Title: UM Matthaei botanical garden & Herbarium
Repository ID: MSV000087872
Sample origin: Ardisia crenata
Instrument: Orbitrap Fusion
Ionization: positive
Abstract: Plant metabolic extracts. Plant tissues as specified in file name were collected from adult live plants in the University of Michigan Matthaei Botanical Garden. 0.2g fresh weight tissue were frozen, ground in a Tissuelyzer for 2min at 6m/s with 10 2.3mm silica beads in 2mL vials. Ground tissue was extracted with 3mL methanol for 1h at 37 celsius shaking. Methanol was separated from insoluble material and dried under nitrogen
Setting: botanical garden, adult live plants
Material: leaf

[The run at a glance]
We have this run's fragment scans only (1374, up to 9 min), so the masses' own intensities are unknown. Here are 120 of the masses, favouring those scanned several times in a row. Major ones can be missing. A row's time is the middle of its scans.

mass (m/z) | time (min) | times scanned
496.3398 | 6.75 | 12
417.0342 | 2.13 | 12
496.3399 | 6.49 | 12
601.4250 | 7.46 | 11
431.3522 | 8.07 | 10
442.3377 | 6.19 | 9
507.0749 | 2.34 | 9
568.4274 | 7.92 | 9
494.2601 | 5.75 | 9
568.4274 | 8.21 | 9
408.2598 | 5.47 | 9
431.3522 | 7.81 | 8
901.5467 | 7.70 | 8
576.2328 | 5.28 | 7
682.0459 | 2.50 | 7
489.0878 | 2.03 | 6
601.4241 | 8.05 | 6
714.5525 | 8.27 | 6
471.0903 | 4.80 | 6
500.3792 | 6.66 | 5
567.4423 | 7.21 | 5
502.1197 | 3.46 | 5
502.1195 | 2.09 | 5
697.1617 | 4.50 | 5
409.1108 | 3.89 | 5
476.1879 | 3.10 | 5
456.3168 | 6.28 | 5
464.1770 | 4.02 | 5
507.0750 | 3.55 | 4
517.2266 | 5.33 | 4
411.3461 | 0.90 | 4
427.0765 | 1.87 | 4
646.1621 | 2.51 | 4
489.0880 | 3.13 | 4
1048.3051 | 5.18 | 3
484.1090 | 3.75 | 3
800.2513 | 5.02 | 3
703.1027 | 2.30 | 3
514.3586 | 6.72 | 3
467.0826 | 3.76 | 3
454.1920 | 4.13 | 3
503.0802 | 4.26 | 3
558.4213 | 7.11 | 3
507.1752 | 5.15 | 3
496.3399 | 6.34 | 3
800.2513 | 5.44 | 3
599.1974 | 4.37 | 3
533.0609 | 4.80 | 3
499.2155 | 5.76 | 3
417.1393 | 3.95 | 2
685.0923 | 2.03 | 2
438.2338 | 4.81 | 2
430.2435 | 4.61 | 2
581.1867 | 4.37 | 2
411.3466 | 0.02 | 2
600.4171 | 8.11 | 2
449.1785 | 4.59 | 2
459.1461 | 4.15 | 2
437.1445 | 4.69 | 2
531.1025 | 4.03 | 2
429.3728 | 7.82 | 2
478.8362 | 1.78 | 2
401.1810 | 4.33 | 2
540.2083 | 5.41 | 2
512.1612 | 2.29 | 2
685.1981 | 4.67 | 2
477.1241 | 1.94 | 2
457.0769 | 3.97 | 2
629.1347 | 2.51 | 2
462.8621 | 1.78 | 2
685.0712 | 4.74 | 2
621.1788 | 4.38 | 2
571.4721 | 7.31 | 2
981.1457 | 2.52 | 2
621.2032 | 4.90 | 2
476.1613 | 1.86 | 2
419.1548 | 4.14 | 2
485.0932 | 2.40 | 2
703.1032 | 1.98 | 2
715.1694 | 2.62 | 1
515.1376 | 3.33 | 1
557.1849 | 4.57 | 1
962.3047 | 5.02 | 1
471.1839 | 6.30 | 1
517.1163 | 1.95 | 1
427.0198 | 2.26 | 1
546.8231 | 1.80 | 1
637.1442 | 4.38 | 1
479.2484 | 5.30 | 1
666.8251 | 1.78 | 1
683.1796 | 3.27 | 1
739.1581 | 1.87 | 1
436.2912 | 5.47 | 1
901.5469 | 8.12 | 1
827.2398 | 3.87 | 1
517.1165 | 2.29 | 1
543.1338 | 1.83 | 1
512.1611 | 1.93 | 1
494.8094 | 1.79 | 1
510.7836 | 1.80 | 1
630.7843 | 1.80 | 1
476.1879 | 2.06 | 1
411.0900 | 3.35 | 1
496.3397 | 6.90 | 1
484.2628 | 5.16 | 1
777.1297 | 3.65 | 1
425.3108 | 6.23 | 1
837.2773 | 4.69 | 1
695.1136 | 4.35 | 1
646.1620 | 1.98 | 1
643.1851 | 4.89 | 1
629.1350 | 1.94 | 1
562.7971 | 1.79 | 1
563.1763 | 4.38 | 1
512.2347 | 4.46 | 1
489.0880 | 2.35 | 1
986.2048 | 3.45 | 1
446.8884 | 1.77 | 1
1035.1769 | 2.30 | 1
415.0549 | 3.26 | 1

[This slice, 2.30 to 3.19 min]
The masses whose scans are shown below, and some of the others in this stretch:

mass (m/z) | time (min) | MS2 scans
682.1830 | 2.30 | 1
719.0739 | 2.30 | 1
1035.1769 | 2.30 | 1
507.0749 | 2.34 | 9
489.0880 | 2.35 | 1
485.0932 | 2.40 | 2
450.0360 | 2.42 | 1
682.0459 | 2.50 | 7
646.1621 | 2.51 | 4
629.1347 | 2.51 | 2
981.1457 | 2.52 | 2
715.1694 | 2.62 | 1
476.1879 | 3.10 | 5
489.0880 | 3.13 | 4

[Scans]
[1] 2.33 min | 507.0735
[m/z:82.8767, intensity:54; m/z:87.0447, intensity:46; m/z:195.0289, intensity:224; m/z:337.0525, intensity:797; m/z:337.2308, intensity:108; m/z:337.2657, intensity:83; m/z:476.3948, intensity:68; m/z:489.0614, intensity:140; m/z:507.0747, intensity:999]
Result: Composition C20H20NaO14+; not identified further. Confidence 0.94.
Peaks: 87.0447 = C4H7O2+; 195.0289 = C9H7O5+; 337.0525 = C13H14NaO9+; 507.0747 = precursor

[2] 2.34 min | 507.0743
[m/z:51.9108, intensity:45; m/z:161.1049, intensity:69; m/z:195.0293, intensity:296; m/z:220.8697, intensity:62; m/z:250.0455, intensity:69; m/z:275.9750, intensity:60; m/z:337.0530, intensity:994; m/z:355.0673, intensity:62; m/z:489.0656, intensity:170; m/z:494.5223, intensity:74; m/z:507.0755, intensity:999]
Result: Composition C20H20NaO14+; not identified further. Confidence 0.94.
Peaks: 195.0293 = C9H7O5+; 337.0530 = C13H14NaO9+; 355.0673 = C15H15O10+; 489.0656 = C20H18NaO13+ loss of H2O; 507.0755 = precursor

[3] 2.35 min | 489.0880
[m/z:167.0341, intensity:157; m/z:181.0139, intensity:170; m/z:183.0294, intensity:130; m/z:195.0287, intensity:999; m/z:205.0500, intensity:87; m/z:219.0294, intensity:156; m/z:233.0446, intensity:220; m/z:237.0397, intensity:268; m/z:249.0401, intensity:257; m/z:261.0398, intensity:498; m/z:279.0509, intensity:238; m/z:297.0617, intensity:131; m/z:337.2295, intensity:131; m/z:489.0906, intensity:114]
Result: Best ion formula, uncertain: C19H21O15+. Confidence 0.85.
Peaks: 167.0341 = C8H7O4+; 181.0139 = C8H5O5+; 183.0294 = C8H7O5+; 195.0287 = C9H7O5+; 205.0500 = C11H9O4+; 219.0294 = C11H7O5+; 233.0446 = C12H9O5+; 237.0397 = C11H9O6+; 249.0401 = C12H9O6+; 261.0398 = C13H9O6+; 279.0509 = C13H11O7+; 297.0617 = C13H13O8+; 489.0906 = precursor

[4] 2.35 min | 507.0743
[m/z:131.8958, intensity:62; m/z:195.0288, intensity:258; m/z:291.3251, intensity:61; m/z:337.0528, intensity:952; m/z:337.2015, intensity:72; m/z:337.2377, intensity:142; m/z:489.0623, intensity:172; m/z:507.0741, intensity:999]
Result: Composition C20H20NaO14+; not identified further. Confidence 0.94.
Peaks: 195.0288 = C9H7O5+; 337.0528 = C13H14NaO9+; 489.0623 = C20H18NaO13+ loss of H2O; 507.0741 = precursor

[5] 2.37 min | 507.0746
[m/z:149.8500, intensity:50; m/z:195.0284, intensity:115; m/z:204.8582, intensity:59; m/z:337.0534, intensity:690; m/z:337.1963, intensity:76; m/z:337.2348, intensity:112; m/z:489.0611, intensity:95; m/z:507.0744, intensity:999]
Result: Likely formula C20H20O14 ([M+Na]+, ion C20H20NaO14+). This scan alone may not settle the call. Confidence 0.91.
Peaks: 195.0284 = C9H7O5+; 337.0534 = C13H14NaO9+; 507.0744 = precursor

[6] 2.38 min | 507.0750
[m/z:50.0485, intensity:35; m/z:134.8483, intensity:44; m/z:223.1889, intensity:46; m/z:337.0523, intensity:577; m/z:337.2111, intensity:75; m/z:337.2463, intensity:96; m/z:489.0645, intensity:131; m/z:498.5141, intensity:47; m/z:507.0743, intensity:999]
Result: Composition C20H20NaO14+; not identified further. This scan alone may not settle the call. Confidence 0.92.
Peaks: 337.0523 = C13H14NaO9+; 489.0645 = C20H18NaO13+ loss of H2O; 507.0743 = precursor

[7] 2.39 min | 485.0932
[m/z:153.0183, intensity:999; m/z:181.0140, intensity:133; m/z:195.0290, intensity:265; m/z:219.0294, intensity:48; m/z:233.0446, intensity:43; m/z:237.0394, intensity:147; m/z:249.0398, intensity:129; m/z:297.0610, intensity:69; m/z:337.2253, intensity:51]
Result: Appears at about the same time as scan 5, and the two masses fit one molecule, C20H20O14, as [M+Na]+ there and [M+H]+ here. The ion is then C20H21O14+.
Peaks: 153.0183 = C7H5O4+; 181.0140 = C8H5O5+; 195.0290 = C9H7O5+; 219.0294 = C11H7O5+; 233.0446 = C12H9O5+; 237.0394 = C11H9O6+; 249.0398 = C12H9O6+; 297.0610 = C13H13O8+
Chance of each structure for C20H20O14 [M+H]+: O=C(C(=O)C(O)(C(=O)c1cc(O)c(O)c(O)c1)C(O)C(O)C(O)CO)c1cc(O)c(O)c(O)c1 (0.08); O=C(C(=O)C(O)C(O)(C(=O)c1cc(O)c(O)c(O)c1)C(O)C(O)CO)c1cc(O)c(O)c(O)c1 (0.07); O=C(c1cc(O)c(O)c(O)c1)C1(O)C(O)OC(CO)C(O)C1(O)C(=O)c1cc(O)c(O)c(O)c1 (0.05); O=C(C(=O)C(O)C(O)C(O)C(O)C(O)C(=O)c1cc(O)c(O)c(O)c1)c1cc(O)c(O)c(O)c1 (0.05); something else (0.75)

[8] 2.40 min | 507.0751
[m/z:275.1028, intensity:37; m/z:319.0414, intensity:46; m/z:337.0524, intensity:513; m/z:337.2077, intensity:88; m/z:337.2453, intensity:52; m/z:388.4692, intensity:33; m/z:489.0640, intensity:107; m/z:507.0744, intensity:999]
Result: Likely formula C20H20O14 ([M+Na]+, ion C20H20NaO14+). Confidence 0.97.
Peaks: 319.0414 = C13H12NaO8+; 337.0524 = C13H14NaO9+; 489.0640 = C20H18NaO13+ loss of H2O; 507.0744 = precursor

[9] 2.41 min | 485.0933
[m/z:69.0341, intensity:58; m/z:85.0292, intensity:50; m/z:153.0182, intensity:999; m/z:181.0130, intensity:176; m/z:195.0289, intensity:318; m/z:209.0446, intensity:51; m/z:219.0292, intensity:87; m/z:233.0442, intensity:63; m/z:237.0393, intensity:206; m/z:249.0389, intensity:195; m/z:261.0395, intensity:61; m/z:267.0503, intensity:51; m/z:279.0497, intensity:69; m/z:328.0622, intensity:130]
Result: Appears at about the same time as scan 5, and the two masses fit one molecule, C20H20O14, as [M+Na]+ there and [M+H]+ here. That would make the ion C20H21O14+.
Peaks: 69.0341 = C4H5O+; 85.0292 = C4H5O2+; 153.0182 = C7H5O4+; 181.0130 = C8H5O5+; 195.0289 = C9H7O5+; 209.0446 = C10H9O5+; 219.0292 = C11H7O5+; 233.0442 = C12H9O5+; 237.0393 = C11H9O6+; 249.0389 = C12H9O6+; 261.0395 = C13H9O6+; 267.0503 = C12H11O7+; 279.0497 = C13H11O7+
Chance of each structure for C20H20O14 [M+H]+: O=C(C(=O)C(O)(C(=O)c1cc(O)c(O)c(O)c1)C(O)C(O)C(O)CO)c1cc(O)c(O)c(O)c1 (0.08); O=C(C(=O)C(O)C(O)(C(=O)c1cc(O)c(O)c(O)c1)C(O)C(O)CO)c1cc(O)c(O)c(O)c1 (0.07); O=C(c1cc(O)c(O)c(O)c1)C1(O)C(O)OC(CO)C(O)C1(O)C(=O)c1cc(O)c(O)c(O)c1 (0.05); O=C(C(=O)C(O)C(O)C(O)C(O)C(O)C(=O)c1cc(O)c(O)c(O)c1)c1cc(O)c(O)c(O)c1 (0.05); something else (0.75)

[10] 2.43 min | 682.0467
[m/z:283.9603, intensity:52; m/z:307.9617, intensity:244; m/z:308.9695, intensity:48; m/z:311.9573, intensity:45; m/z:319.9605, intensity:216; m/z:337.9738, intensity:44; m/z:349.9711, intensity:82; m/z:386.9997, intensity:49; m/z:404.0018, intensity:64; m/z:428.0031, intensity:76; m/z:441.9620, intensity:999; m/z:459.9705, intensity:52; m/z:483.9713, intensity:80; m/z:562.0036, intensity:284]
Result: Reads as inorganic or metal-containing ion. Confidence 0.80.

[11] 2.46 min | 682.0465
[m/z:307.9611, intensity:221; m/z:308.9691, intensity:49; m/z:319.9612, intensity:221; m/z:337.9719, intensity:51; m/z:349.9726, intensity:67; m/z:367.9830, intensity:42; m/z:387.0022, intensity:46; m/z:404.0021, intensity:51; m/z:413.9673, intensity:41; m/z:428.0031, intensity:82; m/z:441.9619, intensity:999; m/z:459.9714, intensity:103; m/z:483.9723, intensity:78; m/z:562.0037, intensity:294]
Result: Reads as inorganic or metal-containing ion. Confidence 0.80.

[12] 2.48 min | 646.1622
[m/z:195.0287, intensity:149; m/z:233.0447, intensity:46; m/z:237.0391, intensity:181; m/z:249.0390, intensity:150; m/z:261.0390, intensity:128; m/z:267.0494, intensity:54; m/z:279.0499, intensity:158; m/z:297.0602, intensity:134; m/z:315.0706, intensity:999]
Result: Composition C26H32NO18+; not identified further. Confidence 0.98.
Peaks: 195.0287 = C9H7O5+; 233.0447 = C12H9O5+; 237.0391 = C11H9O6+; 249.0390 = C12H9O6+; 261.0390 = C13H9O6+; 267.0494 = C12H11O7+; 279.0499 = C13H11O7+; 297.0602 = C13H13O8+; 315.0706 = C13H15O9+

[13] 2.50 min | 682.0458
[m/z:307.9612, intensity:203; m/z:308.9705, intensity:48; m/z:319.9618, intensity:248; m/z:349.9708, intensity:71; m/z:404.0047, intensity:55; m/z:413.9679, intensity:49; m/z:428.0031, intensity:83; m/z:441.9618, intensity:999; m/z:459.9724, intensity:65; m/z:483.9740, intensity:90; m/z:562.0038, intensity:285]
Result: Reads as inorganic or metal-containing ion. Confidence 0.80.

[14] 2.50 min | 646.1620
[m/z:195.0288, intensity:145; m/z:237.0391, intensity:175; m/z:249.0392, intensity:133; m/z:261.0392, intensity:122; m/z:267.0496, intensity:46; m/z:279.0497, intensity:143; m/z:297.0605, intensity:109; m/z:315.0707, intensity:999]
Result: Composition C26H32NO18+; not identified further. Confidence 0.98.
Peaks: 195.0288 = C9H7O5+; 237.0391 = C11H9O6+; 249.0392 = C12H9O6+; 261.0392 = C13H9O6+; 267.0496 = C12H11O7+; 279.0497 = C13H11O7+; 297.0605 = C13H13O8+; 315.0707 = C13H15O9+

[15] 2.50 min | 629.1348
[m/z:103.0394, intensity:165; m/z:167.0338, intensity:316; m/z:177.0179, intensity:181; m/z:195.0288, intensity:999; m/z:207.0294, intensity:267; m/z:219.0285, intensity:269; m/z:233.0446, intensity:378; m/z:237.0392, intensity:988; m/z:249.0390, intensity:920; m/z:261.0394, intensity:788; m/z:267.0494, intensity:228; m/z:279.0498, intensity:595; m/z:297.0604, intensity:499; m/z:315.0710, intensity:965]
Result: Composition C26H29O18+; not identified further. Confidence 0.99.
Peaks: 103.0394 = C4H7O3+; 167.0338 = C8H7O4+; 177.0179 = C9H5O4+; 195.0288 = C9H7O5+; 207.0294 = C10H7O5+; 219.0285 = C11H7O5+; 233.0446 = C12H9O5+; 237.0392 = C11H9O6+; 249.0390 = C12H9O6+; 261.0394 = C13H9O6+; 267.0494 = C12H11O7+; 279.0498 = C13H11O7+; 297.0604 = C13H13O8+; 315.0710 = C13H15O9+

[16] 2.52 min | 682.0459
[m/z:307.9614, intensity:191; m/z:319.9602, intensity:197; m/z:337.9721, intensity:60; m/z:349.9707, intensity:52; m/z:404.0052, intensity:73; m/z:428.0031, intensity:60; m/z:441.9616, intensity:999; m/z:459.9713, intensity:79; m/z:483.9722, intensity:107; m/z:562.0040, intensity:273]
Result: Reads as inorganic or metal-containing ion. Confidence 0.80.

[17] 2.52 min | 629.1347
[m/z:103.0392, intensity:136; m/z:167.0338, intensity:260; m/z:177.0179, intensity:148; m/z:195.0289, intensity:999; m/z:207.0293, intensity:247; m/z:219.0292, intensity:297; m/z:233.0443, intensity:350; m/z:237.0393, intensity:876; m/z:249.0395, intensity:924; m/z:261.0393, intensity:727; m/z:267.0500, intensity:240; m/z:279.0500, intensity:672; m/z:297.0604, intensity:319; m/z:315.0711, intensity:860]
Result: Composition C26H29O18+; not identified further. Confidence 0.99.
Peaks: 103.0392 = C4H7O3+; 167.0338 = C8H7O4+; 177.0179 = C9H5O4+; 195.0289 = C9H7O5+; 207.0293 = C10H7O5+; 219.0292 = C11H7O5+; 233.0443 = C12H9O5+; 237.0393 = C11H9O6+; 249.0395 = C12H9O6+; 261.0393 = C13H9O6+; 267.0500 = C12H11O7+; 279.0500 = C13H11O7+; 297.0604 = C13H13O8+; 315.0711 = C13H15O9+

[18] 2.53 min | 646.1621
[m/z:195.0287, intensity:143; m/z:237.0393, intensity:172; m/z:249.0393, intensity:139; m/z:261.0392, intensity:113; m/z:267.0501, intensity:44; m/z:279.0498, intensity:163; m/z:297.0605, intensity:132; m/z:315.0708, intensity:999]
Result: Composition C26H32NO18+; not identified further. Confidence 0.98.
Peaks: 195.0287 = C9H7O5+; 237.0393 = C11H9O6+; 249.0393 = C12H9O6+; 261.0392 = C13H9O6+; 267.0501 = C12H11O7+; 279.0498 = C13H11O7+; 297.0605 = C13H13O8+; 315.0708 = C13H15O9+

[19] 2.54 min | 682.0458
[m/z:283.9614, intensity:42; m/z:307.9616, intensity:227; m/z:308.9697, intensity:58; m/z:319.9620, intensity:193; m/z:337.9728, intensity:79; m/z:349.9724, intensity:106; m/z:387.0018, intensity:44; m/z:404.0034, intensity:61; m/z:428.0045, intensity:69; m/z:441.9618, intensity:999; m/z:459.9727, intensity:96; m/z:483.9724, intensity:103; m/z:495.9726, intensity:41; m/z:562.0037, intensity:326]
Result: Reads as inorganic or metal-containing ion. Confidence 0.80.

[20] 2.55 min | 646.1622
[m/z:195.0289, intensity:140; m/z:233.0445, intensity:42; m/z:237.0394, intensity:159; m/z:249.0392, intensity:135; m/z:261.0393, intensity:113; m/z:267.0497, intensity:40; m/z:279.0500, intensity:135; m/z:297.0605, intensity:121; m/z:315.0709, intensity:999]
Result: Composition C26H32NO18+; not identified further. Confidence 0.98.
Peaks: 195.0289 = C9H7O5+; 233.0445 = C12H9O5+; 237.0394 = C11H9O6+; 249.0392 = C12H9O6+; 261.0393 = C13H9O6+; 267.0497 = C12H11O7+; 279.0500 = C13H11O7+; 297.0605 = C13H13O8+; 315.0709 = C13H15O9+

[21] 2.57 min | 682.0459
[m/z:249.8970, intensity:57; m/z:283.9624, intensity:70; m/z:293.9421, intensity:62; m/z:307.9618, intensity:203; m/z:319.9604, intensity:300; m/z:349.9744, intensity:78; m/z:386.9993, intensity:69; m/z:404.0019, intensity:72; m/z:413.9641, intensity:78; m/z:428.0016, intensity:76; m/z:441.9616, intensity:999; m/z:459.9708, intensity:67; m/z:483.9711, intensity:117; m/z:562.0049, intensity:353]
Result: Reads as inorganic or metal-containing ion. Confidence 0.80.

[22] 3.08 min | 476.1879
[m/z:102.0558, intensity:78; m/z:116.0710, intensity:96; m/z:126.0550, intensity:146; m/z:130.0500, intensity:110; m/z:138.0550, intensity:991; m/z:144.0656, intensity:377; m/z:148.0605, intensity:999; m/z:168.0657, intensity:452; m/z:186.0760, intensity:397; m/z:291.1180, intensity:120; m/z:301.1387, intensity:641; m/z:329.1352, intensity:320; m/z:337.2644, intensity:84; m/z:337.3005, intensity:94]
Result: C19H29N3O11, [M+H]+: (anNAM)-Ae or an isomer (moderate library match). CC(=O)NC1C2OCC(O2)C(O)C1OC(C)C(=O)NC(C)C(=O)NC(CCC(=O)O)C(=O)O.
Peaks: 102.0558 = C4H8NO2+; 116.0710 = C5H10NO2+; 126.0550 = C6H8NO2+; 130.0500 = C5H8NO3+; 138.0550 = C7H8NO2+; 144.0656 = C6H10NO3+; 148.0605 = C5H10NO4+; 168.0657 = C8H10NO3+; 186.0760 = C8H12NO4+; 301.1387 = C13H21N2O6+; 329.1352 = C14H21N2O7+

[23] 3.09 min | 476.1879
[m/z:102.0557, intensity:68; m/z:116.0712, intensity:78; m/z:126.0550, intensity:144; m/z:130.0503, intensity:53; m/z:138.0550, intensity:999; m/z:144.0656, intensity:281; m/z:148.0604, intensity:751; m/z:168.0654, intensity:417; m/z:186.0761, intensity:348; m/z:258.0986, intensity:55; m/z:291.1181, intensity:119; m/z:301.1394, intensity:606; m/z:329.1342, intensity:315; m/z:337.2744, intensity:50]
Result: Level 2: (anNAM)-Ae | C19H29N3O11 | [M+H]+ | CC(=O)NC1C2OCC(O2)C(O)C1OC(C)C(=O)NC(C)C(=O)NC(CCC(=O)O)C(=O)O.
Peaks: 102.0557 = C4H8NO2+; 116.0712 = C5H10NO2+; 126.0550 = C6H8NO2+; 130.0503 = C5H8NO3+; 138.0550 = C7H8NO2+; 144.0656 = C6H10NO3+; 148.0604 = C5H10NO4+; 168.0654 = C8H10NO3+; 186.0761 = C8H12NO4+; 258.0986 = C11H16NO6+; 301.1394 = C13H21N2O6+; 329.1342 = C14H21N2O7+

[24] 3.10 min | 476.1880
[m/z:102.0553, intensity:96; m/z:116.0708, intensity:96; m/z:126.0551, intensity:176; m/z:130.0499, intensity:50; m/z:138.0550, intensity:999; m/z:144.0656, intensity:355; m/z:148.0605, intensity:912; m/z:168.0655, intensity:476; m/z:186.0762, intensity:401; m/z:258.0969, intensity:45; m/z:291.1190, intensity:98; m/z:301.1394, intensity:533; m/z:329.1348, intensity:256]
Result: C19H29N3O11, seen as [M+H]+. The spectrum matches (anNAM)-Ae, CC(=O)NC1C2OCC(O2)C(O)C1OC(C)C(=O)NC(C)C(=O)NC(CCC(=O)O)C(=O)O (MSI level 2).
Peaks: 102.0553 = C4H8NO2+; 116.0708 = C5H10NO2+; 126.0551 = C6H8NO2+; 130.0499 = C5H8NO3+; 138.0550 = C7H8NO2+; 144.0656 = C6H10NO3+; 148.0605 = C5H10NO4+; 168.0655 = C8H10NO3+; 186.0762 = C8H12NO4+; 258.0969 = C11H16NO6+; 301.1394 = C13H21N2O6+; 329.1348 = C14H21N2O7+

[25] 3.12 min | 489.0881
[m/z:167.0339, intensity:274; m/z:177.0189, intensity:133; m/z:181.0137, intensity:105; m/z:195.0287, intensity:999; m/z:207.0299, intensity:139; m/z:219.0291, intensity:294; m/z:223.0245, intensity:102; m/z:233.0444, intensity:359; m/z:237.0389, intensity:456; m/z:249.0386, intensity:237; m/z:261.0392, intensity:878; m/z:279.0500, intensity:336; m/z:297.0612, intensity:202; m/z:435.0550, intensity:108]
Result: Best ion formula, uncertain: C19H21O15+. Confidence 0.85.
Peaks: 167.0339 = C8H7O4+; 177.0189 = C9H5O4+; 181.0137 = C8H5O5+; 195.0287 = C9H7O5+; 207.0299 = C10H7O5+; 219.0291 = C11H7O5+; 223.0245 = C10H7O6+; 233.0444 = C12H9O5+; 237.0389 = C11H9O6+; 249.0386 = C12H9O6+; 261.0392 = C13H9O6+; 279.0500 = C13H11O7+; 297.0612 = C13H13O8+; 435.0550 = C19H15O12+ loss of 3 H2O

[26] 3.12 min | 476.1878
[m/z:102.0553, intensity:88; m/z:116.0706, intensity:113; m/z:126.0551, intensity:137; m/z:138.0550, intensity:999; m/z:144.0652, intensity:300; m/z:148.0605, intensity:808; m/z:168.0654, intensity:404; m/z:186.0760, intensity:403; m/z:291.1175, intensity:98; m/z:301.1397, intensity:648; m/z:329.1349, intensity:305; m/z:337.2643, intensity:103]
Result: Tentative: (anNAM)-Ae (C19H29N3O11, [M+H]+), CC(=O)NC1C2OCC(O2)C(O)C1OC(C)C(=O)NC(C)C(=O)NC(CCC(=O)O)C(=O)O, or a close isomer.
Peaks: 102.0553 = C4H8NO2+; 116.0706 = C5H10NO2+; 126.0551 = C6H8NO2+; 138.0550 = C7H8NO2+; 144.0652 = C6H10NO3+; 148.0605 = C5H10NO4+; 168.0654 = C8H10NO3+; 186.0760 = C8H12NO4+; 301.1397 = C13H21N2O6+; 329.1349 = C14H21N2O7+

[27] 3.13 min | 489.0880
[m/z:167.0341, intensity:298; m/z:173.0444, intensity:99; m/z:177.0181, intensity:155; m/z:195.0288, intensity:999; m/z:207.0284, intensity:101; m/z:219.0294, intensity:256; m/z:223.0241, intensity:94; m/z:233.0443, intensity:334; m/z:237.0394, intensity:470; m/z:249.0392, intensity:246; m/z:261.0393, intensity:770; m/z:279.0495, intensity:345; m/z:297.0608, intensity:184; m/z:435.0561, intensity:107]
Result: Best ion formula, uncertain: C19H21O15+. Confidence 0.85.
Peaks: 167.0341 = C8H7O4+; 173.0444 = C7H9O5+; 177.0181 = C9H5O4+; 195.0288 = C9H7O5+; 207.0284 = C10H7O5+; 219.0294 = C11H7O5+; 223.0241 = C10H7O6+; 233.0443 = C12H9O5+; 237.0394 = C11H9O6+; 249.0392 = C12H9O6+; 261.0393 = C13H9O6+; 279.0495 = C13H11O7+; 297.0608 = C13H13O8+; 435.0561 = C19H15O12+ loss of 3 H2O

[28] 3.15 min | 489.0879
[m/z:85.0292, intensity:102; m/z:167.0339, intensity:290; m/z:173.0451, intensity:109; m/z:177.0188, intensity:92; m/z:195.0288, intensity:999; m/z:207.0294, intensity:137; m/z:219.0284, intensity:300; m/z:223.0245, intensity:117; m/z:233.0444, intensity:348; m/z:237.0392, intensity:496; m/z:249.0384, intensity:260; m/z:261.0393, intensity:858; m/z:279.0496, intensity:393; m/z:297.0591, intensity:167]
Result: Best ion formula, uncertain: C19H21O15+. Confidence 0.85.
Peaks: 85.0292 = C4H5O2+; 167.0339 = C8H7O4+; 173.0451 = C7H9O5+; 177.0188 = C9H5O4+; 195.0288 = C9H7O5+; 207.0294 = C10H7O5+; 219.0284 = C11H7O5+; 223.0245 = C10H7O6+; 233.0444 = C12H9O5+; 237.0392 = C11H9O6+; 249.0384 = C12H9O6+; 261.0393 = C13H9O6+; 279.0496 = C13H11O7+

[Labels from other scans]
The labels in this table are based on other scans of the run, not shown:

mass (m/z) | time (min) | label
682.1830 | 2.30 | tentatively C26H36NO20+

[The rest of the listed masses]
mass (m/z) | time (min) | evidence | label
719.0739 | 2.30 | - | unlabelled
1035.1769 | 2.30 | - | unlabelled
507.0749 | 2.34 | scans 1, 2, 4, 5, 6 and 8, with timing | probably [M+Na]+ of the molecule that gives 485.0932 (C20H20O14)
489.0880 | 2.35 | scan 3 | tentatively C19H21O15+
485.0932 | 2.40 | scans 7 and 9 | probably C20H20O14 [M+H]+
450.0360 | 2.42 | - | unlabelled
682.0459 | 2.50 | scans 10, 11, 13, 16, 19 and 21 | probably an inorganic or metal-containing ion
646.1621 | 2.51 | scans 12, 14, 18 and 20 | C26H32NO18+
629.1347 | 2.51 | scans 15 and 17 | C26H29O18+
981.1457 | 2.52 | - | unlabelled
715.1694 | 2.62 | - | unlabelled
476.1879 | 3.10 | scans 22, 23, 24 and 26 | putatively (anNAM)-Ae, C19H29N3O11 [M+H]+
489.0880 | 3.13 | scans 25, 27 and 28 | tentatively C19H21O15+

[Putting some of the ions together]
- At 2.40 min, 2 masses probably come from one molecule, C20H20O14: 485.0932 [M+H]+ and 507.0749 [M+Na]+.